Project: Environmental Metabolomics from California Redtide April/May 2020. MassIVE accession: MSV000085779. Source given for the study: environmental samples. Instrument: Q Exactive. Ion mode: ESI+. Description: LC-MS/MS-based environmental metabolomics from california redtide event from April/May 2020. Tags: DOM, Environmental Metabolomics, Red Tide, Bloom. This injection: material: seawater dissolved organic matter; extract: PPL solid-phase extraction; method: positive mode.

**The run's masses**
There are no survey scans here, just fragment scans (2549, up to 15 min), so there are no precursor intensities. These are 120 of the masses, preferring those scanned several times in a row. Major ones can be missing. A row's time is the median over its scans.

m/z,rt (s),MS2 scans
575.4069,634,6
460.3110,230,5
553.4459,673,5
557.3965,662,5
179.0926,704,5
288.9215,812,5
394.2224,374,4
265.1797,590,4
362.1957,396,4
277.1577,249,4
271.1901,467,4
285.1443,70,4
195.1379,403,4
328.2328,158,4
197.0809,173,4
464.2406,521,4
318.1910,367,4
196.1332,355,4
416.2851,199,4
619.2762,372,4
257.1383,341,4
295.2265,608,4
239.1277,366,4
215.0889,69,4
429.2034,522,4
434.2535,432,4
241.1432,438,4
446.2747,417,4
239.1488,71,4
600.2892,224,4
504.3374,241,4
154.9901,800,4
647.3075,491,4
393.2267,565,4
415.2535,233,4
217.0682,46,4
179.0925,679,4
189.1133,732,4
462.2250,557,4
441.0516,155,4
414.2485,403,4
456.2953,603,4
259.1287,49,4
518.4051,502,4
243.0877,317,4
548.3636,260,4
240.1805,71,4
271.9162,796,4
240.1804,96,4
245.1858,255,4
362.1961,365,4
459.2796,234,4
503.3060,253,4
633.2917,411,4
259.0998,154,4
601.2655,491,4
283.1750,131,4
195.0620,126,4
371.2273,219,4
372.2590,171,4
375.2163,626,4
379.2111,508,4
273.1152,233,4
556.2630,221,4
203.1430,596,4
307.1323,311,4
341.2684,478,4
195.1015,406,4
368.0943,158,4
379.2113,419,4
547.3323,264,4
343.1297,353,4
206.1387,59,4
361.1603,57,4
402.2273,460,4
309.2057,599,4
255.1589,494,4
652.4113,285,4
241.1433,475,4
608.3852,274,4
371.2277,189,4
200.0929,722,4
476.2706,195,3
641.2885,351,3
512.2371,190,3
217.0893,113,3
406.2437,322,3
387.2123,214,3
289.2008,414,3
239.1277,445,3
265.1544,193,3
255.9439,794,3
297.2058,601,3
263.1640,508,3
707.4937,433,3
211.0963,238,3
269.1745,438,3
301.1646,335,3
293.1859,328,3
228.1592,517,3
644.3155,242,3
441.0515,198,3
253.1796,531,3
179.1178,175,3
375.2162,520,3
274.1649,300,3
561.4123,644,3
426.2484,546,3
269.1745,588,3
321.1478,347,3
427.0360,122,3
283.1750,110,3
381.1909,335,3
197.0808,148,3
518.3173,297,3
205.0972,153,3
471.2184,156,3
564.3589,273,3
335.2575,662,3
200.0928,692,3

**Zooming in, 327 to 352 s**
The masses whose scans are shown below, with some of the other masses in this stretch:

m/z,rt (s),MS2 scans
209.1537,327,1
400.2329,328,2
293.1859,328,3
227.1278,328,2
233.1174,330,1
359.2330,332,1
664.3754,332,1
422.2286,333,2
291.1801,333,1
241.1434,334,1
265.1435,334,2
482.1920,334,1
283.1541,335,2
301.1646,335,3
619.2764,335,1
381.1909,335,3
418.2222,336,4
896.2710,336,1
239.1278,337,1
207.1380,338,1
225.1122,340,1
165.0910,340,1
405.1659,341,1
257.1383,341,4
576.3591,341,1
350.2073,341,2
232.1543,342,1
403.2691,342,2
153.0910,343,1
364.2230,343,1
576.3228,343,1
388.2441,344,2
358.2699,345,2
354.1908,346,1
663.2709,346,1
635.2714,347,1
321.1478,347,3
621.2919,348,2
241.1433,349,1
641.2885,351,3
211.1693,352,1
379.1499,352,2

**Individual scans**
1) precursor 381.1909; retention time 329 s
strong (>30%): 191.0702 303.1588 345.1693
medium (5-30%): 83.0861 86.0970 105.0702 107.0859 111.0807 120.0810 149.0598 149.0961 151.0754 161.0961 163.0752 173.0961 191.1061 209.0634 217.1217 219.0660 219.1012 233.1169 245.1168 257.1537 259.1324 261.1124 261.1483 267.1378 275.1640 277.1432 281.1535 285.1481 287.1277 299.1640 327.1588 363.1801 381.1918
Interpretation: Ion C20H29O7+; neutral C20H28O7, RDBE 7; structure open.
Peak formulas, by exact mass: m/z 83.0861 C6H11+ | m/z 105.0702 C8H9+ | m/z 107.0859 C8H11+ | m/z 111.0807 C7H11O+ | m/z 149.0598 C9H9O2+ | m/z 149.0961 C10H13O+ | m/z 151.0754 C9H11O2+ | m/z 161.0961 C11H13O+ | m/z 163.0752 C10H11O2+ | m/z 173.0961 C12H13O+ | m/z 191.0702 C11H11O3+ | m/z 191.1061 C12H15O2+ | m/z 217.1217 C14H17O2+ | m/z 219.0660 C12H11O4+ | m/z 219.1012 C13H15O3+ | m/z 233.1169 C14H17O3+ | m/z 245.1168 C15H17O3+ | m/z 257.1537 C17H21O2+ | m/z 259.1324 C16H19O3+ | m/z 261.1124 C15H17O4+ | m/z 261.1483 C16H21O3+ | m/z 267.1378 C18H19O2+ | m/z 275.1640 C17H23O3+ | m/z 277.1432 C16H21O4+ | m/z 281.1535 C19H21O2+ | m/z 285.1481 C18H21O3+ | m/z 287.1277 C17H19O4+ | m/z 299.1640 C19H23O3+ | m/z 303.1588 C18H23O4+ loss of C2H6O3 | m/z 327.1588 C20H23O4+ loss of 3 H2O | m/z 345.1693 C20H25O5+ loss of 2 H2O | m/z 363.1801 C20H27O6+ loss of H2O | m/z 381.1918 precursor

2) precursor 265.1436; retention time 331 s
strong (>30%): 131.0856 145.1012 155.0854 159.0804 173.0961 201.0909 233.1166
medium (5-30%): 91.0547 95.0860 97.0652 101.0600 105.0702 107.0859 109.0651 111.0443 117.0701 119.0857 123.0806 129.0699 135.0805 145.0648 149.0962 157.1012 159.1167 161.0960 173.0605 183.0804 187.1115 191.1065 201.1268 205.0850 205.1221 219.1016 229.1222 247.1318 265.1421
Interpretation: The ion is C15H21O4+.
Peak formulas, by exact mass: m/z 91.0547 C7H7+ | m/z 95.0860 C7H11+ | m/z 97.0652 C6H9O+ | m/z 101.0600 C5H9O2+ | m/z 105.0702 C8H9+ | m/z 107.0859 C8H11+ | m/z 109.0651 C7H9O+ | m/z 111.0443 C6H7O2+ | m/z 117.0701 C9H9+ | m/z 119.0857 C9H11+ | m/z 129.0699 C10H9+ | m/z 131.0856 C10H11+ | m/z 135.0805 C9H11O+ | m/z 145.0648 C10H9O+ | m/z 145.1012 C11H13+ | m/z 149.0962 C10H13O+ | m/z 155.0854 C12H11+ | m/z 157.1012 C12H13+ | m/z 159.0804 C11H11O+ | m/z 159.1167 C12H15+ | m/z 161.0960 C11H13O+ | m/z 173.0961 C12H13O+ loss of C3H8O3 | m/z 183.0804 C13H11O+ | m/z 187.1115 C13H15O+ loss of C2H6O3 | m/z 191.1065 C12H15O2+ loss of C3H6O2 | m/z 201.0909 C13H13O2+ | m/z 201.1268 C14H17O+ loss of CH2O2 + H2O | m/z 205.1221 C13H17O2+ loss of C2H4O2 | m/z 219.1016 C13H15O3+ loss of C2H6O | m/z 229.1222 C15H17O2+ loss of 2 H2O | m/z 233.1166 C14H17O3+ loss of CH4O | m/z 265.1421 precursor

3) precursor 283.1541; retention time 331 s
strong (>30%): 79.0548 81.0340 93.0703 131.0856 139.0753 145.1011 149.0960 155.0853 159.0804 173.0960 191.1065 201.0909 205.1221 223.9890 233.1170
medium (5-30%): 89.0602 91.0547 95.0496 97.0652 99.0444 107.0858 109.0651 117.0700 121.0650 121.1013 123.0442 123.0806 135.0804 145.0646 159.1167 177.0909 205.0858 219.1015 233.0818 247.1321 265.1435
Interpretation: C15H23O5+; most likely C15H22O5 as [M+H]+. No structure assigned.
Peak formulas, by exact mass: m/z 79.0548 C6H7+ | m/z 81.0340 C5H5O+ | m/z 89.0602 C4H9O2+ | m/z 91.0547 C7H7+ | m/z 93.0703 C7H9+ | m/z 95.0496 C6H7O+ | m/z 97.0652 C6H9O+ | m/z 99.0444 C5H7O2+ | m/z 107.0858 C8H11+ | m/z 109.0651 C7H9O+ | m/z 117.0700 C9H9+ | m/z 121.0650 C8H9O+ | m/z 123.0442 C7H7O2+ | m/z 131.0856 C10H11+ | m/z 135.0804 C9H11O+ | m/z 139.0753 C8H11O2+ | m/z 145.0646 C10H9O+ | m/z 145.1011 C11H13+ | m/z 149.0960 C10H13O+ | m/z 155.0853 C12H11+ | m/z 159.1167 C12H15+ | m/z 173.0960 C12H13O+ | m/z 177.0909 C11H13O2+ | m/z 191.1065 C12H15O2+ loss of C3H8O3 | m/z 201.0909 C13H13O2+ | m/z 205.0858 C12H13O3+ | m/z 205.1221 C13H17O2+ loss of C2H6O3 | m/z 219.1015 C13H15O3+ | m/z 233.1170 C14H17O3+ | m/z 265.1435 C15H21O4+ loss of H2O

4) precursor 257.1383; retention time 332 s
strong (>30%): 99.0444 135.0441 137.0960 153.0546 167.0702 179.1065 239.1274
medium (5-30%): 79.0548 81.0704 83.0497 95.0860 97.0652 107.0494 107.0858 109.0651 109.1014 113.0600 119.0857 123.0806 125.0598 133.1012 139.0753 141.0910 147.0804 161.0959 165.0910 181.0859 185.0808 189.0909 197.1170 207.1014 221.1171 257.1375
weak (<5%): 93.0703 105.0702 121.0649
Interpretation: C13H21O5+; most likely C13H20O5 as [M+H]+. No structure assigned.
Peak formulas, by exact mass: m/z 79.0548 C6H7+ | m/z 81.0704 C6H9+ | m/z 83.0497 C5H7O+ | m/z 93.0703 C7H9+ | m/z 95.0860 C7H11+ | m/z 97.0652 C6H9O+ | m/z 99.0444 C5H7O2+ | m/z 105.0702 C8H9+ | m/z 107.0494 C7H7O+ | m/z 107.0858 C8H11+ | m/z 109.0651 C7H9O+ | m/z 109.1014 C8H13+ | m/z 113.0600 C6H9O2+ | m/z 119.0857 C9H11+ | m/z 121.0649 C8H9O+ | m/z 125.0598 C7H9O2+ | m/z 135.0441 C8H7O2+ | m/z 137.0960 C9H13O+ | m/z 139.0753 C8H11O2+ | m/z 141.0910 C8H13O2+ | m/z 147.0804 C10H11O+ | m/z 153.0546 C8H9O3+ | m/z 161.0959 C11H13O+ | m/z 165.0910 C10H13O2+ loss of C3H8O3 | m/z 167.0702 C9H11O3+ loss of C4H10O2 | m/z 179.1065 C11H15O2+ loss of C2H6O3 | m/z 181.0859 C10H13O3+ loss of C3H8O2 | m/z 185.0808 C9H13O4+ loss of C4H8O | m/z 189.0909 C12H13O2+ | m/z 197.1170 C11H17O3+ loss of C2H4O2 | m/z 207.1014 C12H15O3+ | m/z 221.1171 C13H17O3+ loss of 2 H2O | m/z 239.1274 C13H19O4+ loss of H2O | m/z 257.1375 precursor

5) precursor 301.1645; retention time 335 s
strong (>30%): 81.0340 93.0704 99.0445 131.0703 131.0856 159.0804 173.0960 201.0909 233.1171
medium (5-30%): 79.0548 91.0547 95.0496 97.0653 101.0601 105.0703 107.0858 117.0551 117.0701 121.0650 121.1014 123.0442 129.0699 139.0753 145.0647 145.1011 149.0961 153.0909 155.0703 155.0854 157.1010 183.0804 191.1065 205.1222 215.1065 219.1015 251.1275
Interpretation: C15H25O6+; most likely C15H24O6 as [M+H]+. No structure assigned.
Peak formulas, by exact mass: m/z 79.0548 C6H7+ | m/z 81.0340 C5H5O+ | m/z 91.0547 C7H7+ | m/z 93.0704 C7H9+ | m/z 95.0496 C6H7O+ | m/z 97.0653 C6H9O+ | m/z 99.0445 C5H7O2+ | m/z 101.0601 C5H9O2+ | m/z 105.0703 C8H9+ | m/z 107.0858 C8H11+ | m/z 117.0551 C5H9O3+ | m/z 117.0701 C9H9+ | m/z 121.0650 C8H9O+ | m/z 123.0442 C7H7O2+ | m/z 129.0699 C10H9+ | m/z 131.0703 C6H11O3+ | m/z 131.0856 C10H11+ | m/z 139.0753 C8H11O2+ | m/z 145.0647 C10H9O+ | m/z 145.1011 C11H13+ | m/z 149.0961 C10H13O+ | m/z 153.0909 C9H13O2+ | m/z 155.0703 C8H11O3+ | m/z 155.0854 C12H11+ | m/z 157.1010 C12H13+ | m/z 159.0804 C11H11O+ | m/z 173.0960 C12H13O+ | m/z 183.0804 C13H11O+ | m/z 191.1065 C12H15O2+ | m/z 201.0909 C13H13O2+ | m/z 205.1222 C13H17O2+ | m/z 215.1065 C14H15O2+ | m/z 219.1015 C13H15O3+ | m/z 233.1171 C14H17O3+ | m/z 251.1275 C14H19O4+

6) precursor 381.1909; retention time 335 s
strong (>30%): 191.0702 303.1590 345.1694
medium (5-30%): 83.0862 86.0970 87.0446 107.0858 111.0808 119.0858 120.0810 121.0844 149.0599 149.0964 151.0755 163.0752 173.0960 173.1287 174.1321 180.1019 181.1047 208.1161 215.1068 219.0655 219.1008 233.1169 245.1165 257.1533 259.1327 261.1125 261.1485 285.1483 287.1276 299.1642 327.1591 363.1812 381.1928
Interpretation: Best formula C20H28O7 as [M+H]+; not identified further.
Peak formulas, by exact mass: m/z 83.0862 C6H11+ | m/z 87.0446 C4H7O2+ | m/z 107.0858 C8H11+ | m/z 111.0808 C7H11O+ | m/z 119.0858 C9H11+ | m/z 149.0599 C9H9O2+ | m/z 149.0964 C10H13O+ | m/z 151.0755 C9H11O2+ | m/z 163.0752 C10H11O2+ | m/z 173.0960 C12H13O+ | m/z 191.0702 C11H11O3+ | m/z 215.1068 C14H15O2+ | m/z 219.0655 C12H11O4+ | m/z 233.1169 C14H17O3+ | m/z 257.1533 C17H21O2+ | m/z 259.1327 C16H19O3+ | m/z 261.1125 C15H17O4+ | m/z 261.1485 C16H21O3+ | m/z 285.1483 C18H21O3+ | m/z 287.1276 C17H19O4+ | m/z 299.1642 C19H23O3+ | m/z 303.1590 C18H23O4+ loss of C2H6O3 | m/z 327.1591 C20H23O4+ loss of 3 H2O | m/z 345.1694 C20H25O5+ loss of 2 H2O | m/z 363.1812 C20H27O6+ loss of H2O | m/z 381.1928 precursor

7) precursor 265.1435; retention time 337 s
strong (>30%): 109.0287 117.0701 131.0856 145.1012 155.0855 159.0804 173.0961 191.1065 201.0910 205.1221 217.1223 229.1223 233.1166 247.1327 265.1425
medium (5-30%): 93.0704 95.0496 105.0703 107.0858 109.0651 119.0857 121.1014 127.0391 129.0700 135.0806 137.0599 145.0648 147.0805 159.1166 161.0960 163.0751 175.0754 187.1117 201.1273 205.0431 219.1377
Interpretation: Elutes with scan 5, and the two masses fit one molecule, C15H24O6, as [M+H]+ there and [M+H-2H2O]+ here. So this ion is probably C15H21O4+.
Peak formulas, by exact mass: m/z 93.0704 C7H9+ | m/z 95.0496 C6H7O+ | m/z 105.0703 C8H9+ | m/z 107.0858 C8H11+ | m/z 109.0287 C6H5O2+ | m/z 109.0651 C7H9O+ | m/z 117.0701 C9H9+ | m/z 119.0857 C9H11+ | m/z 127.0391 C6H7O3+ | m/z 129.0700 C10H9+ | m/z 131.0856 C10H11+ | m/z 135.0806 C9H11O+ | m/z 137.0599 C8H9O2+ | m/z 145.0648 C10H9O+ | m/z 145.1012 C11H13+ | m/z 147.0805 C10H11O+ | m/z 155.0855 C12H11+ | m/z 159.0804 C11H11O+ | m/z 159.1166 C12H15+ | m/z 161.0960 C11H13O+ | m/z 163.0751 C10H11O2+ | m/z 173.0961 C12H13O+ loss of C3H8O3 | m/z 175.0754 C11H11O2+ loss of C4H10O2 | m/z 187.1117 C13H15O+ loss of C2H6O3 | m/z 191.1065 C12H15O2+ loss of C3H6O2 | m/z 201.0910 C13H13O2+ | m/z 201.1273 C14H17O+ loss of CH2O2 + H2O | m/z 205.1221 C13H17O2+ loss of C2H4O2 | m/z 217.1223 C14H17O2+ loss of CH4O2 | m/z 219.1377 C14H19O2+ loss of CH2O2 | m/z 229.1223 C15H17O2+ loss of 2 H2O | m/z 233.1166 C14H17O3+ loss of CH4O | m/z 247.1327 C15H19O3+ loss of H2O | m/z 265.1425 precursor

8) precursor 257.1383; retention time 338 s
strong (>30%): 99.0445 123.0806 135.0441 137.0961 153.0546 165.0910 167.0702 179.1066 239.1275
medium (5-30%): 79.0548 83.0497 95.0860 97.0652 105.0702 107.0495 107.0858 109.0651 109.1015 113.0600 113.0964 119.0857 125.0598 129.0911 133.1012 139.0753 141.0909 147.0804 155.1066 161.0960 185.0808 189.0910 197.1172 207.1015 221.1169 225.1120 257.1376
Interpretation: C13H21O5+; most likely C13H20O5 as [M+H]+. No structure assigned.
Peak formulas, by exact mass: m/z 79.0548 C6H7+ | m/z 83.0497 C5H7O+ | m/z 95.0860 C7H11+ | m/z 97.0652 C6H9O+ | m/z 99.0445 C5H7O2+ | m/z 105.0702 C8H9+ | m/z 107.0495 C7H7O+ | m/z 107.0858 C8H11+ | m/z 109.0651 C7H9O+ | m/z 109.1015 C8H13+ | m/z 113.0600 C6H9O2+ | m/z 113.0964 C7H13O+ | m/z 119.0857 C9H11+ | m/z 125.0598 C7H9O2+ | m/z 129.0911 C7H13O2+ | m/z 135.0441 C8H7O2+ | m/z 137.0961 C9H13O+ | m/z 139.0753 C8H11O2+ | m/z 141.0909 C8H13O2+ | m/z 147.0804 C10H11O+ | m/z 153.0546 C8H9O3+ | m/z 155.1066 C9H15O2+ | m/z 161.0960 C11H13O+ | m/z 165.0910 C10H13O2+ loss of C3H8O3 | m/z 167.0702 C9H11O3+ loss of C4H10O2 | m/z 179.1066 C11H15O2+ loss of C2H6O3 | m/z 185.0808 C9H13O4+ loss of C4H8O | m/z 189.0910 C12H13O2+ | m/z 197.1172 C11H17O3+ loss of C2H4O2 | m/z 207.1015 C12H15O3+ | m/z 221.1169 C13H17O3+ loss of 2 H2O | m/z 225.1120 C12H17O4+ loss of CH4O | m/z 239.1275 C13H19O4+ loss of H2O | m/z 257.1376 precursor

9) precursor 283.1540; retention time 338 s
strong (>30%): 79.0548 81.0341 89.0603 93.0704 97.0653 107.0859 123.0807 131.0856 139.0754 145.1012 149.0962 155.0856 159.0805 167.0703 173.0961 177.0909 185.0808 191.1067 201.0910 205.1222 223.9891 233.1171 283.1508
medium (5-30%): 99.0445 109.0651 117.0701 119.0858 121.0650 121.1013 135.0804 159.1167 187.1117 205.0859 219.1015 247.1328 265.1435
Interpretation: C15H23O5+; most likely C15H22O5 as [M+H]+. No structure assigned.
Peak formulas, by exact mass: m/z 79.0548 C6H7+ | m/z 81.0341 C5H5O+ | m/z 89.0603 C4H9O2+ | m/z 93.0704 C7H9+ | m/z 97.0653 C6H9O+ | m/z 99.0445 C5H7O2+ | m/z 107.0859 C8H11+ | m/z 109.0651 C7H9O+ | m/z 117.0701 C9H9+ | m/z 119.0858 C9H11+ | m/z 121.0650 C8H9O+ | m/z 131.0856 C10H11+ | m/z 135.0804 C9H11O+ | m/z 139.0754 C8H11O2+ | m/z 145.1012 C11H13+ | m/z 149.0962 C10H13O+ | m/z 155.0856 C12H11+ | m/z 159.1167 C12H15+ | m/z 167.0703 C9H11O3+ | m/z 173.0961 C12H13O+ | m/z 177.0909 C11H13O2+ | m/z 185.0808 C9H13O4+ loss of C6H10O | m/z 187.1117 C13H15O+ | m/z 191.1067 C12H15O2+ loss of C3H8O3 | m/z 201.0910 C13H13O2+ | m/z 205.0859 C12H13O3+ | m/z 205.1222 C13H17O2+ loss of C2H6O3 | m/z 219.1015 C13H15O3+ | m/z 233.1171 C14H17O3+ | m/z 247.1328 C15H19O3+ loss of 2 H2O | m/z 265.1435 C15H21O4+ loss of H2O

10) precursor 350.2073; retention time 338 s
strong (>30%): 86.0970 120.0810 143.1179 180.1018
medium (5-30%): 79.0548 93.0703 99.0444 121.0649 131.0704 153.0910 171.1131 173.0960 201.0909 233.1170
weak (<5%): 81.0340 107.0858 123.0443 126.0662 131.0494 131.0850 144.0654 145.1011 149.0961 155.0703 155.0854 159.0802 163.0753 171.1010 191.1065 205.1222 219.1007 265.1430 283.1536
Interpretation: C18H28N3O4+; most likely C18H27N3O4 as [M+H]+. No structure assigned.
Peak formulas, by exact mass: m/z 79.0548 C6H7+ | m/z 86.0970 C5H12N+ | m/z 93.0703 C7H9+ | m/z 99.0444 C5H7O2+ | m/z 120.0810 C8H10N+ | m/z 121.0649 C8H9O+ | m/z 131.0704 C6H11O3+ | m/z 143.1179 C7H15N2O+ | m/z 144.0654 C6H10NO3+ | m/z 149.0961 C10H13O+ | m/z 153.0910 C9H13O2+ | m/z 163.0753 C10H11O2+ | m/z 171.1131 C8H15N2O2+ | m/z 173.0960 C12H13O+ | m/z 180.1018 C10H14NO2+ | m/z 201.0909 C13H13O2+ | m/z 233.1170 C14H17O3+

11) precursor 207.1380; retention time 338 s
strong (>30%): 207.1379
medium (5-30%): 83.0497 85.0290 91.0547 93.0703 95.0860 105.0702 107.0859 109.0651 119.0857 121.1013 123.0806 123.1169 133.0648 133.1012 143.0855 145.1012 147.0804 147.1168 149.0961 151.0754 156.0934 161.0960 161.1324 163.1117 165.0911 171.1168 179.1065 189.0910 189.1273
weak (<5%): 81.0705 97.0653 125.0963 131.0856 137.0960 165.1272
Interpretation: The ion is C13H19O2+.
Peak formulas, by exact mass: m/z 81.0705 C6H9+ | m/z 83.0497 C5H7O+ | m/z 85.0290 C4H5O2+ | m/z 91.0547 C7H7+ | m/z 93.0703 C7H9+ | m/z 95.0860 C7H11+ | m/z 97.0653 C6H9O+ | m/z 105.0702 C8H9+ | m/z 107.0859 C8H11+ | m/z 109.0651 C7H9O+ loss of C6H10O | m/z 119.0857 C9H11+ loss of C4H8O2 | m/z 123.1169 C9H15+ loss of C4H4O2 | m/z 125.0963 C8H13O+ loss of C5H6O | m/z 131.0856 C10H11+ loss of C3H8O2 | m/z 133.0648 C9H9O+ loss of C4H10O | m/z 137.0960 C9H13O+ loss of C4H6O | m/z 143.0855 C11H11+ | m/z 145.1012 C11H13+ loss of C2H6O2 | m/z 147.0804 C10H11O+ loss of C3H8O | m/z 147.1168 C11H15+ loss of C2H4O2 | m/z 149.0961 C10H13O+ loss of C3H6O | m/z 151.0754 C9H11O2+ loss of C4H8 | m/z 156.0934 C12H12+• | m/z 161.0960 C11H13O+ loss of C2H6O | m/z 161.1324 C12H17+ loss of CH2O2 | m/z 163.1117 C11H15O+ loss of C2H4O | m/z 165.0911 C10H13O2+ loss of C3H6 | m/z 165.1272 C11H17O+ loss of C2H2O | m/z 171.1168 C13H15+ loss of 2 H2O | m/z 179.1065 C11H15O2+ loss of C2H4 | m/z 189.1273 C13H17O+ loss of H2O | m/z 207.1379 precursor

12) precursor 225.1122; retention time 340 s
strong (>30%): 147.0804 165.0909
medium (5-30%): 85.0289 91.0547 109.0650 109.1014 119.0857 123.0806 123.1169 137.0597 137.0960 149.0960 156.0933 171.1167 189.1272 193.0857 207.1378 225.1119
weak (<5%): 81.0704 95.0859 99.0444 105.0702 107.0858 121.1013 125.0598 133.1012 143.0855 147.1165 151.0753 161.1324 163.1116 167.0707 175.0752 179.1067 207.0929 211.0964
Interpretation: C12H17O4+; most likely C12H16O4 as [M+H]+. No structure assigned.
Peak formulas, by exact mass: m/z 85.0289 C4H5O2+ | m/z 91.0547 C7H7+ | m/z 105.0702 C8H9+ | m/z 107.0858 C8H11+ | m/z 109.0650 C7H9O+ | m/z 109.1014 C8H13+ | m/z 119.0857 C9H11+ | m/z 123.1169 C9H15+ | m/z 125.0598 C7H9O2+ | m/z 137.0597 C8H9O2+ loss of C4H8O2 | m/z 137.0960 C9H13O+ loss of C3H4O3 | m/z 147.0804 C10H11O+ loss of C2H6O3 | m/z 147.1165 C11H15+ loss of CH2O4 | m/z 149.0960 C10H13O+ loss of C2H4O3 | m/z 151.0753 C9H11O2+ loss of C3H6O2 | m/z 165.0909 C10H13O2+ loss of C2H4O2 | m/z 167.0707 C9H11O3+ loss of C3H6O | m/z 193.0857 C11H13O3+ loss of CH4O | m/z 211.0964 C11H15O4+ loss of CH2 | m/z 225.1119 precursor

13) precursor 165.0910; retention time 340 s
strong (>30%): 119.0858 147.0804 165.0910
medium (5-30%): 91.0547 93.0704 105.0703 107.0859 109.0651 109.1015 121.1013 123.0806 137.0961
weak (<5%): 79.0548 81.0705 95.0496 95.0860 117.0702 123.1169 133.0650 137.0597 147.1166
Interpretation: The ion is C10H13O2+.
Peak formulas, by exact mass: m/z 81.0705 C6H9+ loss of C4H4O2 | m/z 91.0547 C7H7+ loss of C3H6O2 | m/z 93.0704 C7H9+ loss of C3H4O2 | m/z 95.0860 C7H11+ loss of C3H2O2 | m/z 105.0703 C8H9+ loss of C2H4O2 | m/z 107.0859 C8H11+ loss of C2H2O2 | m/z 109.0651 C7H9O+ loss of C3H4O | m/z 109.1015 C8H13+ loss of C2O2 | m/z 117.0702 C9H9+ loss of CH4O2 | m/z 119.0858 C9H11+ loss of CH2O2 | m/z 137.0961 C9H13O+ loss of CO | m/z 147.0804 C10H11O+ loss of H2O | m/z 165.0910 precursor

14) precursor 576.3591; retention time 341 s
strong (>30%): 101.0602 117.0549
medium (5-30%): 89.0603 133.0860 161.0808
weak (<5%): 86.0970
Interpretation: C25H54NO13+; most likely C25H50O13 as [M+NH4]+. No structure assigned.
Chance of each structure for C25H50O13 [M+NH4]+: CCOC(=O)CCOCCOCCOCCOCCOCCOCCOCCOCCOCCOCCO, p=0.46 | CCOCCOCCOCCOCCOCCOCCOCCOCCOCCOCCOCC(=O)OC, p=0.11 | not listed, p=0.43
Peak formulas, by exact mass: m/z 89.0603 C4H9O2+ | m/z 101.0602 C5H9O2+ | m/z 117.0549 C5H9O3+ | m/z 161.0808 C7H13O4+

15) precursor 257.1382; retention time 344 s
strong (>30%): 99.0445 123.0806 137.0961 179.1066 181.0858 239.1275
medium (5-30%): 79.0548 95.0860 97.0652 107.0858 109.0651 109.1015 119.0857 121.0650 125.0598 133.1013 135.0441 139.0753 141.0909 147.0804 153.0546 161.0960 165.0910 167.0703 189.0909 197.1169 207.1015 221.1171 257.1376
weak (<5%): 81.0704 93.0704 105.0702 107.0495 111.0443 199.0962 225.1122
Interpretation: The ion is C13H21O5+.
Peak formulas, by exact mass: m/z 79.0548 C6H7+ | m/z 81.0704 C6H9+ | m/z 93.0704 C7H9+ | m/z 95.0860 C7H11+ | m/z 97.0652 C6H9O+ | m/z 99.0445 C5H7O2+ | m/z 105.0702 C8H9+ | m/z 107.0495 C7H7O+ | m/z 107.0858 C8H11+ | m/z 109.0651 C7H9O+ | m/z 109.1015 C8H13+ | m/z 111.0443 C6H7O2+ | m/z 119.0857 C9H11+ | m/z 121.0650 C8H9O+ | m/z 125.0598 C7H9O2+ | m/z 135.0441 C8H7O2+ | m/z 137.0961 C9H13O+ | m/z 139.0753 C8H11O2+ | m/z 141.0909 C8H13O2+ | m/z 147.0804 C10H11O+ | m/z 153.0546 C8H9O3+ | m/z 161.0960 C11H13O+ | m/z 165.0910 C10H13O2+ loss of C3H8O3 | m/z 167.0703 C9H11O3+ loss of C4H10O2 | m/z 179.1066 C11H15O2+ loss of C2H6O3 | m/z 181.0858 C10H13O3+ loss of C3H8O2 | m/z 189.0909 C12H13O2+ | m/z 197.1169 C11H17O3+ loss of C2H4O2 | m/z 199.0962 C10H15O4+ loss of C3H6O | m/z 207.1015 C12H15O3+ | m/z 221.1171 C13H17O3+ loss of 2 H2O | m/z 225.1122 C12H17O4+ loss of CH4O | m/z 239.1275 C13H19O4+ loss of H2O | m/z 257.1376 precursor

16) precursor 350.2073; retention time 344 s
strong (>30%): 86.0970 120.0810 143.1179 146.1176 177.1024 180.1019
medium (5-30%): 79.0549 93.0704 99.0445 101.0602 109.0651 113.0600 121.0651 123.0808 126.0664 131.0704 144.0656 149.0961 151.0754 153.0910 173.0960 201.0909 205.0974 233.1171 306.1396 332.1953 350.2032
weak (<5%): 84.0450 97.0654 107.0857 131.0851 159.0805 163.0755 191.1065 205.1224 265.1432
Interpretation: C18H28N3O4+; most likely C18H27N3O4 as [M+H]+. No structure assigned.
Peak formulas, by exact mass: m/z 79.0549 C6H7+ | m/z 84.0450 C4H6NO+ | m/z 86.0970 C5H12N+ | m/z 93.0704 C7H9+ | m/z 97.0654 C6H9O+ | m/z 99.0445 C5H7O2+ | m/z 101.0602 C5H9O2+ | m/z 107.0857 C8H11+ | m/z 109.0651 C7H9O+ | m/z 113.0600 C6H9O2+ | m/z 120.0810 C8H10N+ | m/z 121.0651 C8H9O+ | m/z 126.0664 C5H8N3O+ | m/z 131.0704 C6H11O3+ | m/z 131.0851 C10H11+ | m/z 143.1179 C7H15N2O+ | m/z 144.0656 C6H10NO3+ | m/z 146.1176 C7H16NO2+ | m/z 149.0961 C10H13O+ | m/z 151.0754 C9H11O2+ | m/z 153.0910 C9H13O2+ | m/z 159.0805 C11H11O+ | m/z 163.0755 C10H11O2+ | m/z 173.0960 C12H13O+ | m/z 177.1024 C10H13N2O+ | m/z 180.1019 C10H14NO2+ | m/z 201.0909 C13H13O2+ | m/z 205.0974 C11H13N2O2+ | m/z 205.1224 C13H17O2+ | m/z 233.1171 C14H17O3+ | m/z 265.1432 C15H21O4+ loss of C3H7N3

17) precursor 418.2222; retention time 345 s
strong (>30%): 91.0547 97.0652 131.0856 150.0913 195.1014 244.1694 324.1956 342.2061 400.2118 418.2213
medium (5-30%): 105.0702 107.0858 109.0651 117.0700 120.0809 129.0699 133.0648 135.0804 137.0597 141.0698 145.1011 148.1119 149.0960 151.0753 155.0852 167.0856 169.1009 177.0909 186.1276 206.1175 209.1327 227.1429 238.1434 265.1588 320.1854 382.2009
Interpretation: The ion is C23H32NO6+.
Peak formulas, by exact mass: m/z 91.0547 C7H7+ | m/z 97.0652 C6H9O+ | m/z 105.0702 C8H9+ | m/z 107.0858 C8H11+ | m/z 109.0651 C7H9O+ | m/z 117.0700 C9H9+ | m/z 120.0809 C8H10N+ | m/z 129.0699 C10H9+ | m/z 131.0856 C10H11+ | m/z 133.0648 C9H9O+ | m/z 135.0804 C9H11O+ | m/z 137.0597 C8H9O2+ | m/z 141.0698 C11H9+ | m/z 145.1011 C11H13+ | m/z 148.1119 C10H14N+ | m/z 149.0960 C10H13O+ | m/z 150.0913 C9H12NO+ | m/z 151.0753 C9H11O2+ | m/z 155.0852 C12H11+ | m/z 167.0856 C13H11+ | m/z 169.1009 C13H13+ | m/z 177.0909 C11H13O2+ | m/z 186.1276 C13H16N+ | m/z 195.1014 C11H15O3+ | m/z 206.1175 C12H16NO2+ | m/z 209.1327 C16H17+ | m/z 227.1429 C16H19O+ | m/z 238.1434 C13H20NO3+ | m/z 244.1694 C16H22NO+ | m/z 265.1588 C19H21O+ | m/z 320.1854 C18H26NO4+ loss of C5H6O2 | m/z 324.1956 C21H26NO2+ loss of C2H6O4 | m/z 342.2061 C21H28NO3+ loss of C2H4O3 | m/z 382.2009 C23H28NO4+ loss of 2 H2O | m/z 400.2118 C23H30NO5+ loss of H2O | m/z 418.2213 precursor

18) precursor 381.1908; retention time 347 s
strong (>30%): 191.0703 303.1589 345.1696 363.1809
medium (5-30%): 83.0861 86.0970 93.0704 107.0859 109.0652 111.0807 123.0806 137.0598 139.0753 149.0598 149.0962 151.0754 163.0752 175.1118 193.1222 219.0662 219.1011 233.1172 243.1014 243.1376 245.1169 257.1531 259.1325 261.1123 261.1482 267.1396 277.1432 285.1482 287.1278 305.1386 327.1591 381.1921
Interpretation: Ion C20H29O7+; neutral C20H28O7, RDBE 7; structure open.
Peak formulas, by exact mass: m/z 83.0861 C6H11+ | m/z 93.0704 C7H9+ | m/z 107.0859 C8H11+ | m/z 109.0652 C7H9O+ | m/z 111.0807 C7H11O+ | m/z 137.0598 C8H9O2+ | m/z 139.0753 C8H11O2+ | m/z 149.0598 C9H9O2+ | m/z 149.0962 C10H13O+ | m/z 151.0754 C9H11O2+ | m/z 163.0752 C10H11O2+ | m/z 175.1118 C12H15O+ | m/z 191.0703 C11H11O3+ | m/z 193.1222 C12H17O2+ | m/z 219.0662 C12H11O4+ | m/z 219.1011 C13H15O3+ | m/z 233.1172 C14H17O3+ | m/z 243.1376 C16H19O2+ | m/z 245.1169 C15H17O3+ | m/z 257.1531 C17H21O2+ | m/z 259.1325 C16H19O3+ | m/z 261.1123 C15H17O4+ | m/z 261.1482 C16H21O3+ | m/z 277.1432 C16H21O4+ | m/z 285.1482 C18H21O3+ | m/z 287.1278 C17H19O4+ | m/z 303.1589 C18H23O4+ loss of C2H6O3 | m/z 305.1386 C17H21O5+ loss of C3H8O2 | m/z 327.1591 C20H23O4+ loss of 3 H2O | m/z 345.1696 C20H25O5+ loss of 2 H2O | m/z 363.1809 C20H27O6+ loss of H2O | m/z 381.1921 precursor

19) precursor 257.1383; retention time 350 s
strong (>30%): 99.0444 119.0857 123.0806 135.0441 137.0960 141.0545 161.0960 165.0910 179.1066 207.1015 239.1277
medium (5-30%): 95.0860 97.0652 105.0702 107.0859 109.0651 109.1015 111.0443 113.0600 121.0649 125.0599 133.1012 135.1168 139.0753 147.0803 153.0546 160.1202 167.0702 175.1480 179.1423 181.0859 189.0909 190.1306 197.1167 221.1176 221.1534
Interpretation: C13H21O5+; most likely C13H20O5 as [M+H]+. No structure assigned.
Peak formulas, by exact mass: m/z 95.0860 C7H11+ | m/z 97.0652 C6H9O+ | m/z 99.0444 C5H7O2+ | m/z 105.0702 C8H9+ | m/z 107.0859 C8H11+ | m/z 109.0651 C7H9O+ | m/z 109.1015 C8H13+ | m/z 111.0443 C6H7O2+ | m/z 113.0600 C6H9O2+ | m/z 119.0857 C9H11+ | m/z 121.0649 C8H9O+ | m/z 125.0599 C7H9O2+ | m/z 135.0441 C8H7O2+ | m/z 135.1168 C10H15+ | m/z 137.0960 C9H13O+ | m/z 139.0753 C8H11O2+ | m/z 141.0545 C7H9O3+ | m/z 147.0803 C10H11O+ | m/z 153.0546 C8H9O3+ | m/z 161.0960 C11H13O+ | m/z 165.0910 C10H13O2+ loss of C3H8O3 | m/z 167.0702 C9H11O3+ loss of C4H10O2 | m/z 179.1066 C11H15O2+ loss of C2H6O3 | m/z 181.0859 C10H13O3+ loss of C3H8O2 | m/z 189.0909 C12H13O2+ | m/z 197.1167 C11H17O3+ loss of C2H4O2 | m/z 207.1015 C12H15O3+ | m/z 221.1176 C13H17O3+ loss of 2 H2O | m/z 239.1277 C13H19O4+ loss of H2O

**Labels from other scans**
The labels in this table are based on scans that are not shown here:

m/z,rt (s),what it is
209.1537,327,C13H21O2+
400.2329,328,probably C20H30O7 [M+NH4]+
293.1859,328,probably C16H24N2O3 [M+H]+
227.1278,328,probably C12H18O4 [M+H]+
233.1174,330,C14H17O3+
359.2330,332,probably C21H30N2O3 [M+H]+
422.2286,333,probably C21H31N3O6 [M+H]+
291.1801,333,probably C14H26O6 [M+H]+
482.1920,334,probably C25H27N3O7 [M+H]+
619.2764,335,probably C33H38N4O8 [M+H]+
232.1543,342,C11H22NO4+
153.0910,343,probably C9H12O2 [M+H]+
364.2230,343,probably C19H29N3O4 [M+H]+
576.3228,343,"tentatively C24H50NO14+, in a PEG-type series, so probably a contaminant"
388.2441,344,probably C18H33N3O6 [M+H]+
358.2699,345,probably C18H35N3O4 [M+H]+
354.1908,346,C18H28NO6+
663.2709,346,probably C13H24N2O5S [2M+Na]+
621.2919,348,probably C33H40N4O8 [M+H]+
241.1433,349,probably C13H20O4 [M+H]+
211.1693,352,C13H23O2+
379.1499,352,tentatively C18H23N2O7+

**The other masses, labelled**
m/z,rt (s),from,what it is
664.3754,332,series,"probably an ethoxylated polymer, one of a series 44.026 Da apart in neutral mass"
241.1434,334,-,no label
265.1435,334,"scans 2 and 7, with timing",probably [M+H-2H2O]+ of the molecule that gives 301.1646 (C15H24O6)
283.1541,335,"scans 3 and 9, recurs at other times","probably C15H22O5 [M+H]+ (perhaps background, or a peak's tail)"
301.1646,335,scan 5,probably C15H24O6 [M+H]+
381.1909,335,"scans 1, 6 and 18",probably C20H28O7 [M+H]+
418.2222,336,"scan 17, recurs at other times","C23H32NO6+ (perhaps background, or a peak's tail)"
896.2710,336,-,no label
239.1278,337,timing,probably [M+H-H2O]+ of the molecule that gives 257.1383 (C13H20O5)
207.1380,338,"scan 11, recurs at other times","C13H19O2+ (perhaps background, or a peak's tail)"
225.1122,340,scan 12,probably C12H16O4 [M+H]+
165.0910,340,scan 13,C10H13O2+
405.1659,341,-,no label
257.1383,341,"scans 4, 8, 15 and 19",probably C13H20O5 [M+H]+
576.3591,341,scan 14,probably C25H50O13 [M+NH4]+
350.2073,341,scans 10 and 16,probably C18H27N3O4 [M+H]+
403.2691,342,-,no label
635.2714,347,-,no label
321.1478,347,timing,probably [M+H]+ of the molecule that gives 663.2709 (C13H24N2O5S)
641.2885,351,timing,probably [2M+H]+ of the molecule that gives 663.2709 (C13H24N2O5S)

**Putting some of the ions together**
- At 335 s, 2 masses probably come from one molecule, C15H24O6: 301.1646 [M+H]+ and 265.1435 [M+H-2H2O]+.
- At 341 s, 2 masses probably come from one molecule, C13H20O5: 257.1383 [M+H]+ and 239.1278 [M+H-H2O]+.
- At 346 s, 3 masses probably come from one molecule, C13H24N2O5S: 663.2709 [2M+Na]+, 321.1478 [M+H]+ and 641.2885 [2M+H]+.